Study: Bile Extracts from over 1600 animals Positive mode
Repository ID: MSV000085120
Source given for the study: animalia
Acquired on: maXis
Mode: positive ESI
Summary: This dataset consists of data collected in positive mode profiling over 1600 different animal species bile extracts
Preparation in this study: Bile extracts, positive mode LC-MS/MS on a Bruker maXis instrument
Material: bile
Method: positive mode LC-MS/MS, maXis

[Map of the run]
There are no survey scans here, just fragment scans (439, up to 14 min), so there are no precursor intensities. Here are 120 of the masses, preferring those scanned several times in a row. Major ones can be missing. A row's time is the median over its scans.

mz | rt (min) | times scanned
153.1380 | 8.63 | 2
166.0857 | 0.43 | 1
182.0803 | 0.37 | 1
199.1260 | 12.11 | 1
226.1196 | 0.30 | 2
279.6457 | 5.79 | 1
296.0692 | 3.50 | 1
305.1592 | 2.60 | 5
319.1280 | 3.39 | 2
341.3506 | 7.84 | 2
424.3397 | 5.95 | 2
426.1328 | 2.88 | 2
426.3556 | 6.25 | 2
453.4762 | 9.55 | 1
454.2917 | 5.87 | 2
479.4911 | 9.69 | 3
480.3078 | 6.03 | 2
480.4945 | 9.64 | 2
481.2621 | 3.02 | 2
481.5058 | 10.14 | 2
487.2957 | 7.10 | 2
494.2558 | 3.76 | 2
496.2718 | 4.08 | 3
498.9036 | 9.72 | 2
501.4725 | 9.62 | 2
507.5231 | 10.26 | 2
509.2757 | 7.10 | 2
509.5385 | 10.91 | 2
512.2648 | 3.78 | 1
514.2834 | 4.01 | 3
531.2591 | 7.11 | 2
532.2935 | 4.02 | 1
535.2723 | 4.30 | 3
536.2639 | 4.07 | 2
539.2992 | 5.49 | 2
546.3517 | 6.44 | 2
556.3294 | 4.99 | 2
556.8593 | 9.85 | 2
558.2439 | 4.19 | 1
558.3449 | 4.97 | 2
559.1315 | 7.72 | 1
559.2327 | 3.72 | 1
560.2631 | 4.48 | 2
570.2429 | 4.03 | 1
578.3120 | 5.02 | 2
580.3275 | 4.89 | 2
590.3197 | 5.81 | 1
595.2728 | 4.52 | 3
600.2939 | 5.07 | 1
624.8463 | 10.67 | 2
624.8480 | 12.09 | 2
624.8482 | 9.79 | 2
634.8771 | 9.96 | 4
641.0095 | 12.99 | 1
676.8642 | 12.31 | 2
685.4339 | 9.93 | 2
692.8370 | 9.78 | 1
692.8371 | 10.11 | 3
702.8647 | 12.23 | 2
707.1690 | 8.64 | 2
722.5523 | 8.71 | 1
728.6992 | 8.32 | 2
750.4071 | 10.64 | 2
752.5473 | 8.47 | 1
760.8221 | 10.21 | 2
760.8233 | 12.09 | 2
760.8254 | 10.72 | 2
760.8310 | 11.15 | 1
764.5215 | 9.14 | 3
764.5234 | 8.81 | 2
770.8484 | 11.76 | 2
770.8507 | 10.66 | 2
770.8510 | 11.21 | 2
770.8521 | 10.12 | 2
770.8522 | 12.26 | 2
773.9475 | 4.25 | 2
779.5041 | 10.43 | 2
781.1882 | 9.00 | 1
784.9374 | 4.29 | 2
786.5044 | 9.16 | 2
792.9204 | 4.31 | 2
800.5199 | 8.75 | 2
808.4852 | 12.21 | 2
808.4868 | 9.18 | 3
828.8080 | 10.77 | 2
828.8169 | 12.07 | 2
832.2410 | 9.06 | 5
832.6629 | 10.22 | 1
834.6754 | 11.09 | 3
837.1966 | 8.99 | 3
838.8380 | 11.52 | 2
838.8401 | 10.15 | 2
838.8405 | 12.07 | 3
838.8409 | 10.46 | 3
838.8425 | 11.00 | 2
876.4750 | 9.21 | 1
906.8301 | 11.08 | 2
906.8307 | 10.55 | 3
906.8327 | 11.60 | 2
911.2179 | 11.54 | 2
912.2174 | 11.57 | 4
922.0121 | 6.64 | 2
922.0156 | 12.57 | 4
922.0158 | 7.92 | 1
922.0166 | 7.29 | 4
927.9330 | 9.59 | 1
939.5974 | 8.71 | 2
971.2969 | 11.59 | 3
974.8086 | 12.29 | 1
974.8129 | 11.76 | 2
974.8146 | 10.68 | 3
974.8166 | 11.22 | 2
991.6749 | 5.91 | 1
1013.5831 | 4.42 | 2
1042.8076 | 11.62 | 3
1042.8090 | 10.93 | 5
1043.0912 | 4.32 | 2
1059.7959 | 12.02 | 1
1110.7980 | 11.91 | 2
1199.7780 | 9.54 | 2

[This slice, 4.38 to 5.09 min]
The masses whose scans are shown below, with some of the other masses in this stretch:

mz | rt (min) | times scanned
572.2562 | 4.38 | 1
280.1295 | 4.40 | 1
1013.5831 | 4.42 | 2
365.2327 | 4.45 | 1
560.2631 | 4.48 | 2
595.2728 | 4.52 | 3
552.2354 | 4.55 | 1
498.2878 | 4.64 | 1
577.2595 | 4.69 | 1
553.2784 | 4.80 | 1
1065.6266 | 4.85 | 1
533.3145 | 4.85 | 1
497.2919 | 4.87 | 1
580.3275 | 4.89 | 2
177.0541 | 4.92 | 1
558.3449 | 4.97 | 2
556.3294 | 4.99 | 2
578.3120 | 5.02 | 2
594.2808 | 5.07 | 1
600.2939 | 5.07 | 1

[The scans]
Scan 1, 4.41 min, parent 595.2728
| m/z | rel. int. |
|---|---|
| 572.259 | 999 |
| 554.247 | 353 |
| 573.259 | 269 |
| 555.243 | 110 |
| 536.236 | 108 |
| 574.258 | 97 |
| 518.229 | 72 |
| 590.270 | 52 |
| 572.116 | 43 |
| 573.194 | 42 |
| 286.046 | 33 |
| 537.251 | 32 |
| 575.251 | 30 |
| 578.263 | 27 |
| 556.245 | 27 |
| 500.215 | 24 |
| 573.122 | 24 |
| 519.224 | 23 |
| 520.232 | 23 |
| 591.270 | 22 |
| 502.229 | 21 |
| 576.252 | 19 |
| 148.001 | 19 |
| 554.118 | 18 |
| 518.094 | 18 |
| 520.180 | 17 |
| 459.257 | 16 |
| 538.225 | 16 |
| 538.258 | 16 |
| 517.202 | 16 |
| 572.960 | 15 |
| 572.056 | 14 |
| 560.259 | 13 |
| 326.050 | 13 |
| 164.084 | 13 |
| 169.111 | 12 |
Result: Ion formula probably C29H48KO8S+. Another ion of the same compound would help confirm this. Much of the strong signal is not assigned to this ion.

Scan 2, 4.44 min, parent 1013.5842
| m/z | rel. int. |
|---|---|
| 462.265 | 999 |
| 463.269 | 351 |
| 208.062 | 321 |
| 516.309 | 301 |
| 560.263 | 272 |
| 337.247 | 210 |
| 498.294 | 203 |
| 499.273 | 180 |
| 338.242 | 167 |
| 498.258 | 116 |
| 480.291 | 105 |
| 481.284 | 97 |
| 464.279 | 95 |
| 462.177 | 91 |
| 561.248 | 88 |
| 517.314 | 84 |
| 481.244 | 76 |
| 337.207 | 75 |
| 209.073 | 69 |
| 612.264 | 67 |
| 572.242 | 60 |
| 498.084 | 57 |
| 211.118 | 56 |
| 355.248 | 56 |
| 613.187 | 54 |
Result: Ion formula probably C52H89N2O13S2+. Another ion of the same compound would help confirm this. Confidence 0.66.
Peak assignments: 613.187 C27H37N2O10S2+; 560.263 C30H42NO7S+; 337.247 C19H33N2O3+; 211.118 C8H19O6+; 209.073 C10H13N2OS+; 208.062 C7H14NO4S+

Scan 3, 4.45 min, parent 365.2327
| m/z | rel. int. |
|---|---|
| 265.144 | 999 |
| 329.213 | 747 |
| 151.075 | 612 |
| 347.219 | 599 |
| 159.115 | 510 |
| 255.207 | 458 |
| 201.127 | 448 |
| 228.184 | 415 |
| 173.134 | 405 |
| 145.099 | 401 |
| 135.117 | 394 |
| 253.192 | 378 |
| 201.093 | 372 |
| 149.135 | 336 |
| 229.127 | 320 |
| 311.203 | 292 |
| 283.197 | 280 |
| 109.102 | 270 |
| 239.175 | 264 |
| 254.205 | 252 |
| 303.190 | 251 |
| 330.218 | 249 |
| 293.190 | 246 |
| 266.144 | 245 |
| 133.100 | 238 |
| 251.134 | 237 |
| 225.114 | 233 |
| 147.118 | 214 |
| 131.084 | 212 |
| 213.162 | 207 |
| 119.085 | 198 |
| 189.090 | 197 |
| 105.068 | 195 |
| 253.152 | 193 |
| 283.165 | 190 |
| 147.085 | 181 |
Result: C21H33O5+; most likely C21H32O5 as [M+H]+. No structure assigned.

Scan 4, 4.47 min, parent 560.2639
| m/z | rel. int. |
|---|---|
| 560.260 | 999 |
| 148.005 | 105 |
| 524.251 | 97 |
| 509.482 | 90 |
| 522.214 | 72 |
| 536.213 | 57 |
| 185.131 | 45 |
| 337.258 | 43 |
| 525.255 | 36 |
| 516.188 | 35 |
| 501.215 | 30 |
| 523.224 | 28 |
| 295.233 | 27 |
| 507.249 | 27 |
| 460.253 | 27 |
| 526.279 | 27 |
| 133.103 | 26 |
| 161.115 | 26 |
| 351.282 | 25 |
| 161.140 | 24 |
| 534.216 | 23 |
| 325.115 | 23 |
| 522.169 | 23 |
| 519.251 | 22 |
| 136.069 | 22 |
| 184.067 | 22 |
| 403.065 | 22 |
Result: Mass differences fit H2S to 526.279. Small ions: 161.140 C6H17N4O+.

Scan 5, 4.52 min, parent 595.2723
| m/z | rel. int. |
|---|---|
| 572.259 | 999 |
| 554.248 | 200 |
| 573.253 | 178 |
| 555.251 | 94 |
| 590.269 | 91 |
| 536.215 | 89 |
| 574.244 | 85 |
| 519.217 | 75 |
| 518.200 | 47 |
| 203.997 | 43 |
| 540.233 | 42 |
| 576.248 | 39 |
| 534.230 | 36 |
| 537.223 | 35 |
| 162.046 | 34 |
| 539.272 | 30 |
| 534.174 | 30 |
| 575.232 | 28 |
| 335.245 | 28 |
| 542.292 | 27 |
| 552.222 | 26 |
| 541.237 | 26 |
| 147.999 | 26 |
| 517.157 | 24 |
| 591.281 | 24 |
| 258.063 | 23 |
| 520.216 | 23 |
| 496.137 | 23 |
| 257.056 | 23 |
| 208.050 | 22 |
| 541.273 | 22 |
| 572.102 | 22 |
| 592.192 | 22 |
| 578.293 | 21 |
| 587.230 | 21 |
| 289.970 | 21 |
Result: Ion formula probably C29H48KO8S+. Another ion of the same compound would help confirm this. Much of the strong signal is not assigned to this ion.

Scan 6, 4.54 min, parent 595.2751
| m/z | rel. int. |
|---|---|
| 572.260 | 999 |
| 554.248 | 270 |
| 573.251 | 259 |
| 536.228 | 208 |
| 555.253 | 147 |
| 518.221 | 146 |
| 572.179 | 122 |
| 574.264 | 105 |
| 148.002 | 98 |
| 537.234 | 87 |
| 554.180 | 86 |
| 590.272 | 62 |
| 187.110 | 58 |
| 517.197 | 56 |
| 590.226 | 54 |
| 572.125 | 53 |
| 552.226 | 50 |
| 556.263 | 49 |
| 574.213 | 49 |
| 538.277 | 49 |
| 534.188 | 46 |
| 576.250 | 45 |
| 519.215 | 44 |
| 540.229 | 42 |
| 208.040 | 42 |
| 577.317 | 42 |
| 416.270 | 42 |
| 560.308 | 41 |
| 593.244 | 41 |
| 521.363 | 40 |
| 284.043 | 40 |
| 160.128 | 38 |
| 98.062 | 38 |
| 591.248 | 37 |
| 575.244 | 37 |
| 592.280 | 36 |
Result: Ion formula probably C28H48KN2O7S+. Another ion of the same compound would help confirm this. Much of the strong signal is not assigned to this ion.

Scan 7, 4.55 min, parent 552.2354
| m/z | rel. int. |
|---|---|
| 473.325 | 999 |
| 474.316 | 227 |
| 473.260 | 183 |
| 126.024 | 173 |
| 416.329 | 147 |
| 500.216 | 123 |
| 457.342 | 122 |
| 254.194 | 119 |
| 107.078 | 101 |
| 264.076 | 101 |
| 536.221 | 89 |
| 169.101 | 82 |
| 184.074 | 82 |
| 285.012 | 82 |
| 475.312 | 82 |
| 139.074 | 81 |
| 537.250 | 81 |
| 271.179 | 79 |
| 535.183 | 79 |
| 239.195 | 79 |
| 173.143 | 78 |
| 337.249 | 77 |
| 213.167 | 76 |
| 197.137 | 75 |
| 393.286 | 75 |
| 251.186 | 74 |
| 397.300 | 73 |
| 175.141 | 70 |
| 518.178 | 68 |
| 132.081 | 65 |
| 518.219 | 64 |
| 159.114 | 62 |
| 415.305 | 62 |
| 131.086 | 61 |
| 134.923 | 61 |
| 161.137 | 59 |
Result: Ion formula probably C26H43KNO7S+. Another ion of the same compound would help confirm this. Much of the strong signal is not assigned to this ion.

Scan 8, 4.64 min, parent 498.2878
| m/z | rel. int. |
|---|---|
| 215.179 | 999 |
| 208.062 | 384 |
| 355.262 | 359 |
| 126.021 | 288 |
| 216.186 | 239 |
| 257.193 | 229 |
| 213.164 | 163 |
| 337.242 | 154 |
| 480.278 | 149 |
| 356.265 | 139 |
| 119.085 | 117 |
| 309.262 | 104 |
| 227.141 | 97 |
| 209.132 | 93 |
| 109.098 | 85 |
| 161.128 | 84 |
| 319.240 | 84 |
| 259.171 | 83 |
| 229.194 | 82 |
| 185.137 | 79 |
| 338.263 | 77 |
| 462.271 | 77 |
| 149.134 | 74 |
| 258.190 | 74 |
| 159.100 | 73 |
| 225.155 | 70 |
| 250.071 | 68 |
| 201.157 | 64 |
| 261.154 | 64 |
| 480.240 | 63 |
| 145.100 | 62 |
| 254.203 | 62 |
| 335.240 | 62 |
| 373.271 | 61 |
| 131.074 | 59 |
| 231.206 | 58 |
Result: Ion formula C26H44NO6S+; adduct and structure open. Confidence 0.96.
Peak assignments: 480.278 C26H42NO5S+ (H2O lost); 373.271 C24H37O3+ (C2H7NO3S lost); 355.262 C24H35O2+; 319.240 C24H31+; 309.262 C20H37S+ (C6H7NO6 lost); 259.171 C14H27O2S+; 258.190 C14H28NOS+; 257.193 C15H29OS+; 229.194 C17H25+; 227.141 C16H19O+; 215.179 C16H23+; 213.164 C16H21+; 209.132 C16H17+; 208.062 C7H14NO4S+; 159.100 C8H15O3+; 145.100 C11H13+; 126.021 C2H8NO3S+; 119.085 C9H11+

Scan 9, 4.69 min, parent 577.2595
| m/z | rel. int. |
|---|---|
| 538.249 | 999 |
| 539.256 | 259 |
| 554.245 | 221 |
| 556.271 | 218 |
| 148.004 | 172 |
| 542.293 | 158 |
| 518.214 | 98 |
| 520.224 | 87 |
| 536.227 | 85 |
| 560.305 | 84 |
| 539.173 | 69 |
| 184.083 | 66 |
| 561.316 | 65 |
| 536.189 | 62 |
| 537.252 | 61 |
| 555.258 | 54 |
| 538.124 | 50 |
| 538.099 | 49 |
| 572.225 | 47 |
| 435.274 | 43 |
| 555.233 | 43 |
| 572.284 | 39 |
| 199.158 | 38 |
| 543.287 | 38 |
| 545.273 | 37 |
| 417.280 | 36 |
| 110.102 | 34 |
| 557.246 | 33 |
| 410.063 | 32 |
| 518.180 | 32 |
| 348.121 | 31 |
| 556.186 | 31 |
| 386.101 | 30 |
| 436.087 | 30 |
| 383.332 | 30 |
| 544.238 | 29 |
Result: Ion formula C29H46KO7S+; adduct and structure open. Another ion of the same compound would help confirm this. Much of the strong signal is not assigned to this ion.

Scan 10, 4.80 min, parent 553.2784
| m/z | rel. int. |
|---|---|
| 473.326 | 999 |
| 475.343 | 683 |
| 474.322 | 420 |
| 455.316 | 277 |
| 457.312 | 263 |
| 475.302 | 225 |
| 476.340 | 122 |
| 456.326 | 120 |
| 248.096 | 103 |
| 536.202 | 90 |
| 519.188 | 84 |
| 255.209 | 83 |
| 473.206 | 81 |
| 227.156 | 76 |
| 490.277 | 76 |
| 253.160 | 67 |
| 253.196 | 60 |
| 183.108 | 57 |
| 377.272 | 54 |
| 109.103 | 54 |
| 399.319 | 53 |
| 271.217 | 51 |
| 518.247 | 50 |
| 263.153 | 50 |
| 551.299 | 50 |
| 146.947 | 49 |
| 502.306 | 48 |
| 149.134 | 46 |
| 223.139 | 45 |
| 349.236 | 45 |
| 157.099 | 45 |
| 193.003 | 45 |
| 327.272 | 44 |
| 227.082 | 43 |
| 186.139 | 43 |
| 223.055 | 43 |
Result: Ion formula C27H46NaO8S+; adduct and structure open.

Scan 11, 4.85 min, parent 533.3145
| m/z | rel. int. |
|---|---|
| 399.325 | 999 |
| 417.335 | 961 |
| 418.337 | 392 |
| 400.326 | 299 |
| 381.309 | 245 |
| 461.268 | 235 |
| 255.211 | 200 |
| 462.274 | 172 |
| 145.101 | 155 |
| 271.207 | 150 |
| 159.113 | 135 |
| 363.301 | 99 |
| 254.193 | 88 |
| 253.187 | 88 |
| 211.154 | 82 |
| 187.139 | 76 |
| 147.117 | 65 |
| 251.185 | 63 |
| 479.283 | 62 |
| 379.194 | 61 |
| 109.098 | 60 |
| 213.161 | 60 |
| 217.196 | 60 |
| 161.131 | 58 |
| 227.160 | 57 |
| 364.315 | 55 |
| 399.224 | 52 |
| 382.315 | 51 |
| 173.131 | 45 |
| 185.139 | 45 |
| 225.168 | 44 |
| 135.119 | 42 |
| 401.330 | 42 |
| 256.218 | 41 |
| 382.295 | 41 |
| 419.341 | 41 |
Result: C27H49O8S+; most likely C27H48O8S as [M+H]+. No structure assigned. Confidence 0.89. Class: Steroids and steroid derivatives.
Ranked candidates for C27H48O8S [M+H]+: 25% 5b-Cyprinol sulfate, CC(CCCC(CO)COS(=O)(=O)O)C1CCC2C3C(O)CC4CC(O)CCC4(C)C3CC(O)C12C; 9% CC(CCCC(CO)CO)C1CCC2C3C(O)CC4CC(OS(=O)(=O)O)CCC4(C)C3CC(O)C12C; 3% CC(CO)C(CCC(C)C1CCC2C3C(O)CC4CC(O)CCC4(C)C3CC(O)C12C)OS(=O)(=O)O (in silico); 63% other
Peak assignments: 479.283 C27H43O5S+ (3 H2O lost); 461.268 C27H41O4S+; 417.335 C24H49O3S+ (C3O5 lost); 399.325 C24H47O2S+ (C3H2O6 lost); 251.185 C12H27O5+; 225.168 C14H25S+; 173.131 C13H17+; 161.131 C12H17+; 147.117 C11H15+; 145.101 C11H13+

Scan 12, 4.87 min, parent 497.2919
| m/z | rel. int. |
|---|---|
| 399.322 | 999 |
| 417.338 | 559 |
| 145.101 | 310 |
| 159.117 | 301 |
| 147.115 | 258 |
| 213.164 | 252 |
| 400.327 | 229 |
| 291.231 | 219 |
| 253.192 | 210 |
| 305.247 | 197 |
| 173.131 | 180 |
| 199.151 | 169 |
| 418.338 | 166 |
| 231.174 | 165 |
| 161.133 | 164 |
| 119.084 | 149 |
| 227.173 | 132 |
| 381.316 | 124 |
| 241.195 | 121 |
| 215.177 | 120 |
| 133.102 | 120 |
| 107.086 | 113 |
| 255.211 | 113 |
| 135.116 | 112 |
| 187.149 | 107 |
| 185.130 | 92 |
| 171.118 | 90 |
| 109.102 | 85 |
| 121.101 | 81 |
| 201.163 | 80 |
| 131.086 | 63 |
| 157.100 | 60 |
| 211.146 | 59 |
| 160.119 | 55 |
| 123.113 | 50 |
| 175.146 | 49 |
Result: Elutes with scan 11, and together they fit one molecule, C27H48O8S, as [M+H]+ there and [M+H-2H2O]+ here. C27H48O8S, seen as [M+H-2H2O]+. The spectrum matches CARP toxin, CC(CCCC(CO)COS(=O)(=O)O)C1CCC2C3C(O)CC4CC(O)CCC4(C)C3CC(O)C12C (MSI level 2). Compound class: Steroids and steroid derivatives.
Peak assignments: 417.338 C27H45O3+ (SO3 lost); 399.322 C27H43O2+ (H2O4S lost); 381.316 C24H45OS+ (C3O5 lost); 305.247 C20H33O2+ (C7H12O4S lost); 291.231 C19H31O2+; 253.192 C19H25+; 241.195 C18H25+; 231.174 C16H23O+; 215.177 C16H23+; 213.164 C16H21+; 201.163 C15H21+; 199.151 C12H23S+; 187.149 C14H19+; 173.131 C13H17+; 171.118 C13H15+; 161.133 C12H17+; 159.117 C12H15+; 157.100 C12H13+; 147.115 C11H15+; 145.101 C11H13+; 135.116 C10H15+; 133.102 C10H13+; 131.086 C10H11+; 121.101 C9H13+; 119.084 C9H11+; 109.102 C8H13+; 107.086 C8H11+

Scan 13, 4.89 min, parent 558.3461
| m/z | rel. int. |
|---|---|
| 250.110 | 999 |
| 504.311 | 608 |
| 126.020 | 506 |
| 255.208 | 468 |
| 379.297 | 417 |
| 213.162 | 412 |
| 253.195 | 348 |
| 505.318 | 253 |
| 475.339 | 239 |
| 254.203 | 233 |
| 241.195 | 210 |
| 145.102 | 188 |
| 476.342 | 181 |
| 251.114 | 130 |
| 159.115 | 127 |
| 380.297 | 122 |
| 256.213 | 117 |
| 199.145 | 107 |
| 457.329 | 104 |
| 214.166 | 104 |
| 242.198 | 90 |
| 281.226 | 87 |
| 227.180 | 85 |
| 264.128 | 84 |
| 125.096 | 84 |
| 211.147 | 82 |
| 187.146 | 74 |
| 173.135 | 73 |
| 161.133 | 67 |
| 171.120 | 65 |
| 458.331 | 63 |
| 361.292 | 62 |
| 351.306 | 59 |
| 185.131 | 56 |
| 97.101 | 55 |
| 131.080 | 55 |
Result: [M+H]+ of C29H51NO7S; a weak lead is CC(CCCC(C)C1CCC2C3C(O)CC4CC(O)CCC4(C)C3CC(O)C12C)C(=O)NCCS(=O)(=O)O or something close to it. Confidence 0.51. Class: Steroids and steroid derivatives.
Ranked candidates for C29H51NO7S [M+H]+: 27% CC(CCCC(C)C1CCC2C3C(O)CC4CC(O)CCC4(C)C3CC(O)C12C)C(=O)NCCS(=O)(=O)O; 6% CC(CCCC(C)C1C(O)CC2C3C(O)CC4CC(O)CCC4(C)C3CCC21C)C(=O)NCCS(=O)(=O)O (in silico); 5% CC(CCCC(C)C1CCC2C3C(O)CC4CC(O)CC(O)C4(C)C3CCC12C)C(=O)NCCS(=O)(=O)O; 62% other
Peak assignments: 505.318 C26H49O7S+ (C3H3N lost); 504.311 C29H46NO4S+ (3 H2O lost); 476.342 C25H50NO5S+ (C4H2O2 lost); 458.331 C25H48NO4S+ (C4H4O3 lost); 457.329 C29H45O4+; 379.297 C27H39O+; 264.128 C11H22NO4S+; 255.208 C19H27+; 253.195 C19H25+; 250.110 C10H20NO4S+; 241.195 C18H25+; 227.180 C17H23+; 213.162 C16H21+; 211.147 C16H19+; 187.146 C14H19+; 185.131 C14H17+; 173.135 C10H21S+; 171.120 C10H19S+; 161.133 C12H17+; 159.115 C12H15+; 145.102 C11H13+; 126.020 C2H8NO3S+; 125.096 C8H13O+; 97.101 C7H13+

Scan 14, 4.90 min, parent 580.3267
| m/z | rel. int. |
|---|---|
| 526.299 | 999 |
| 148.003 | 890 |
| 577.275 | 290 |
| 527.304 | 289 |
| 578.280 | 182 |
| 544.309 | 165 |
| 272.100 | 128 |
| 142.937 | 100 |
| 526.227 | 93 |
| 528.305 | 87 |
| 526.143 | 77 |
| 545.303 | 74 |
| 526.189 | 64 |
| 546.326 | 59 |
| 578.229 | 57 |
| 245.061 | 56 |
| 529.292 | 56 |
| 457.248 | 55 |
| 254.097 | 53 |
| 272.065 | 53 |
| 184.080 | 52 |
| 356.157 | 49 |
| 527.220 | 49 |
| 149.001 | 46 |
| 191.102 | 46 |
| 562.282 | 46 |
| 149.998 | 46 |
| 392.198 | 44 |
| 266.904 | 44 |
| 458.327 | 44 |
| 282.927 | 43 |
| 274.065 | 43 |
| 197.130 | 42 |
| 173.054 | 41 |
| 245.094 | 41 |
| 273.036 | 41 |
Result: Appears at about the same time as scan 13, and together they fit one molecule, C29H51NO7S, as [M+H]+ there and [M+Na]+ here. So this ion is probably C29H51NNaO7S+.
Peak assignments: 191.102 C10H16NaO2+; 149.998 C5H5NNaOS+; 149.001 C6H6NaOS+

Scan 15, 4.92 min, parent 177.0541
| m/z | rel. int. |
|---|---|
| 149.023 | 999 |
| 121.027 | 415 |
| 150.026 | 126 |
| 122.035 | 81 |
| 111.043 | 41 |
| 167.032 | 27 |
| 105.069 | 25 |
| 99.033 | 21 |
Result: Ion formula C10H9O3+; adduct and structure open. Confidence 0.99. Class: Benzene and substituted derivatives.
Peak assignments: 149.023 C8H5O3+ (C2H4 lost); 121.027 C7H5O2+ (C3H4O lost); 111.043 C6H7O2+ (C4H2O lost)

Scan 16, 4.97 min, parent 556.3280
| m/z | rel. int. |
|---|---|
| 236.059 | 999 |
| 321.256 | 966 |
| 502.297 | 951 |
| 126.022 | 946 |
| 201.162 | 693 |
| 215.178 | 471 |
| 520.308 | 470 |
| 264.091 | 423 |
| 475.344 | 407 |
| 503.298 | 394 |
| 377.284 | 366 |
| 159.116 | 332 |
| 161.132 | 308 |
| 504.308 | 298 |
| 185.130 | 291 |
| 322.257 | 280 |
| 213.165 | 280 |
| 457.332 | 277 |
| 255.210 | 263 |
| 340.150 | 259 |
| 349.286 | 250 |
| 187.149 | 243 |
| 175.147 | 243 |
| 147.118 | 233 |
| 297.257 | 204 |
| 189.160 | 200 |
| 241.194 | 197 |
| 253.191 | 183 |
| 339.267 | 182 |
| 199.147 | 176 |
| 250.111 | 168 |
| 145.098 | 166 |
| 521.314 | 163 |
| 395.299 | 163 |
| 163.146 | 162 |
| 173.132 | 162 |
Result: Ion formula C29H50NO7S+; adduct and structure open. Confidence 1.00.
Peak assignments: 520.308 C29H46NO5S+ (2 H2O lost); 502.297 C29H44NO4S+ (3 H2O lost); 475.344 C29H47O5+ (H3NO2S lost); 349.286 C26H37+; 339.267 C24H35O+; 264.091 C10H18NO5S+; 255.210 C19H27+; 250.111 C10H20NO4S+; 241.194 C18H25+; 236.059 C8H14NO5S+; 215.178 C16H23+; 213.165 C13H25S+; 201.162 C15H21+; 199.147 C15H19+; 187.149 C14H19+; 175.147 C13H19+; 173.132 C13H17+; 161.132 C12H17+; 159.116 C12H15+; 126.022 C2H8NO3S+

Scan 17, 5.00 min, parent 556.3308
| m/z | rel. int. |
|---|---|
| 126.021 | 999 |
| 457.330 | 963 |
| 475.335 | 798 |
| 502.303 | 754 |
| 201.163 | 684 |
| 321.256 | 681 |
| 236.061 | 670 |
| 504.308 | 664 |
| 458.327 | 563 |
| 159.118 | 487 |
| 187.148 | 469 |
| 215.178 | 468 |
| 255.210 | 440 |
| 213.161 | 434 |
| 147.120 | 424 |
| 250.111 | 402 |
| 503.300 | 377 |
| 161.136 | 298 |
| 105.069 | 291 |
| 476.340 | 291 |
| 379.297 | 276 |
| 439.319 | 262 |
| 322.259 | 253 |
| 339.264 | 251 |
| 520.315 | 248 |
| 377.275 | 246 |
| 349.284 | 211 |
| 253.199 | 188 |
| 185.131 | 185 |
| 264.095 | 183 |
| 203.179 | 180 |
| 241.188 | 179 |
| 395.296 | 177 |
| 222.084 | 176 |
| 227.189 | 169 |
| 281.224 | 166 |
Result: C29H50NO7S+; most likely C29H49NO7S as [M+H]+. No structure assigned. Confidence 0.79. Class: Steroids and steroid derivatives.
Ranked candidates for C29H49NO7S [M+H]+: 23% CC(C(=O)CCC(C)C1CCC2C3C(O)CC4CC(O)CCC4(C)C3CCC12C)C(=O)NCCS(=O)(=O)O (in silico); 77% other
Peak assignments: 503.300 C26H47O7S+ (C3H3N lost); 439.319 C26H47O3S+ (C3H3NO4 lost); 379.297 C27H39O+; 339.264 C24H35O+; 281.224 C21H29+; 255.210 C19H27+; 253.199 C16H29S+; 250.111 C10H20NO4S+; 215.178 C16H23+; 213.161 C16H21+; 203.179 C15H23+; 201.163 C15H21+; 187.148 C14H19+; 185.131 C14H17+; 161.136 C9H21S+; 159.118 C12H15+; 147.120 C8H19S+; 126.021 C2H8NO3S+; 105.069 C8H9+

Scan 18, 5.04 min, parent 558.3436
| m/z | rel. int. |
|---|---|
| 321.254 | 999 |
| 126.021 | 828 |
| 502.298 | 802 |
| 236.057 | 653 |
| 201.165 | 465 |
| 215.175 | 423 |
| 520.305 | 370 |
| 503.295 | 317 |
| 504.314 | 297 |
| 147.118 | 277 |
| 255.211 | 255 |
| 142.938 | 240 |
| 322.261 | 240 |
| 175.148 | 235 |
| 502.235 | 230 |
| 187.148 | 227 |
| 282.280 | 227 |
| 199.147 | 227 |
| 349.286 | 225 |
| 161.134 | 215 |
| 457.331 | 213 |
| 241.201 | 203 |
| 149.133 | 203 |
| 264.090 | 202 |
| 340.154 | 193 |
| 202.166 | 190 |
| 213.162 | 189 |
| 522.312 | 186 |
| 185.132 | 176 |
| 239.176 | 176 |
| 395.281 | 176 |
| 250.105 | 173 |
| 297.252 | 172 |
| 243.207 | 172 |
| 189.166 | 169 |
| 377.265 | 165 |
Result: C29H52NO7S+; most likely C29H51NO7S as [M+H]+. No structure assigned. Confidence 0.84. Class: Steroids and steroid derivatives.
Ranked candidates for C29H51NO7S [M+H]+: 14% CC(CCC(O)C(C)C(=O)NCCS(=O)(=O)O)C1CCC2C3C(O)CC4CC(O)CCC4(C)C3CCC12C (in silico); 6% CC(CCCC(C)C1CCC2C3C(O)CC4CC(O)CCC4(C)C3CC(O)C12C)C(=O)NCCS(=O)(=O)O; 3% CC(CCCC(C)C1CCC2C3C(O)CC4CC(O)CC(O)C4(C)C3CCC12C)C(=O)NCCS(=O)(=O)O; 77% other
Peak assignments: 504.314 C29H46NO4S+ (3 H2O lost); 377.265 C23H37O4+ (C6H15NO3S lost); 349.286 C26H37+; 322.261 C16H36NO5+; 282.280 C18H36NO+; 264.090 C10H18NO5S+; 255.211 C19H27+; 250.105 C13H16NO4+; 236.057 C8H14NO5S+; 213.162 C16H21+; 201.165 C12H25S+; 199.147 C15H19+; 189.166 C11H25S+; 187.148 C14H19+; 185.132 C14H17+; 175.148 C13H19+; 161.134 C9H21S+; 149.133 C11H17+; 126.021 C2H8NO3S+

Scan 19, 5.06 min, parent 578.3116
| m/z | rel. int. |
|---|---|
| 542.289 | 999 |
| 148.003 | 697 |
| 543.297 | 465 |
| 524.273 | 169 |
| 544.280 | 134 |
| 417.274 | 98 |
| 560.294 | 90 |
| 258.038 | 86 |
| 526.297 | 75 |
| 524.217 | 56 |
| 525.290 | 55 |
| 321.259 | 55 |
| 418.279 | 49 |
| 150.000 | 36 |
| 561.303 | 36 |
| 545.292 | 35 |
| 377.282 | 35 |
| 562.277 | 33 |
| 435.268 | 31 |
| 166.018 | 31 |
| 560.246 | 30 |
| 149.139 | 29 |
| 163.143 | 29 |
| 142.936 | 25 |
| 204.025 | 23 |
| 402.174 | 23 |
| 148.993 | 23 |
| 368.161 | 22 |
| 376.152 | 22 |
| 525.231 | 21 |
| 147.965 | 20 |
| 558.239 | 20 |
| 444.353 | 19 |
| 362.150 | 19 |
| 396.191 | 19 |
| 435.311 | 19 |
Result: Comes out with scan 17, and the two masses fit one molecule, C29H49NO7S, as [M+H]+ there and [M+Na]+ here. So this ion is probably C29H49NNaO7S+.
Peak assignments: 562.277 C28H45NNaO7S+ (CH4 lost); 204.025 C8H7NNaO4+

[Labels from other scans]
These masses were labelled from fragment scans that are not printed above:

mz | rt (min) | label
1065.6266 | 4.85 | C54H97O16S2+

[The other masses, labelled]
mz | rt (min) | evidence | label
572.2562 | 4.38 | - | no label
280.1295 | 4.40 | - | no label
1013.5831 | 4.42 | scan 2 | tentatively C52H89N2O13S2+
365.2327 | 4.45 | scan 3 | probably C21H32O5 [M+H]+
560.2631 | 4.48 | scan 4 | no label
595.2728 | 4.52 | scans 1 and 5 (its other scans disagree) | tentatively C29H48KO8S+ (the spectrum may be mixed)
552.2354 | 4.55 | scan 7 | tentatively C26H43KNO7S+ (the spectrum may be mixed)
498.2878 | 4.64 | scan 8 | C26H44NO6S+
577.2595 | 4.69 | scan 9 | probably C29H46KO7S+ (the spectrum may be mixed)
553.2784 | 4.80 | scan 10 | probably C27H46NaO8S+
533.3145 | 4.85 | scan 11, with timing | probably [M+H]+ of the molecule that gives 497.2919 (putatively CARP toxin)
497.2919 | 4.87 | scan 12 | putatively CARP toxin, C27H48O8S [M+H-2H2O]+
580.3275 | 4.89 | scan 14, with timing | probably [M+Na]+ of the molecule that gives 558.3449 (C29H51NO7S)
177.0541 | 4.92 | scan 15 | C10H9O3+
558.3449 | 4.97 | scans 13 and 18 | tentatively CC(CCCC(C)C1CCC2C3C(O)CC4CC(O)CCC4(C)C3CC(O)C12C)C(=O)NCCS(=O)(=O)O or an isomer, C29H51NO7S [M+H]+
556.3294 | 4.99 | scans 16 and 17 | probably C29H49NO7S [M+H]+
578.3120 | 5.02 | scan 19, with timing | probably [M+Na]+ of the molecule that gives 556.3294 (C29H49NO7S)
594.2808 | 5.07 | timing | probably [M+K]+ of the molecule that gives 556.3294 (C29H49NO7S)
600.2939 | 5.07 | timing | probably [M+2Na-H]+ of the molecule that gives 556.3294 (C29H49NO7S)

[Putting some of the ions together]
- At 4.87 min, 2 masses probably come from one molecule, putatively CARP toxin (C27H48O8S): 497.2919 [M+H-2H2O]+ and 533.3145 [M+H]+.
- At 4.97 min, 2 masses probably come from one molecule, tentatively CC(CCCC(C)C1CCC2C3C(O)CC4CC(O)CCC4(C)C3CC(O)C12C)C(=O)NCCS(=O)(=O)O or an isomer (C29H51NO7S): 558.3449 [M+H]+ and 580.3275 [M+Na]+.
- At 4.99 min, 4 masses probably come from one molecule, C29H49NO7S: 556.3294 [M+H]+, 578.3120 [M+Na]+, 594.2808 [M+K]+ and 600.2939 [M+2Na-H]+.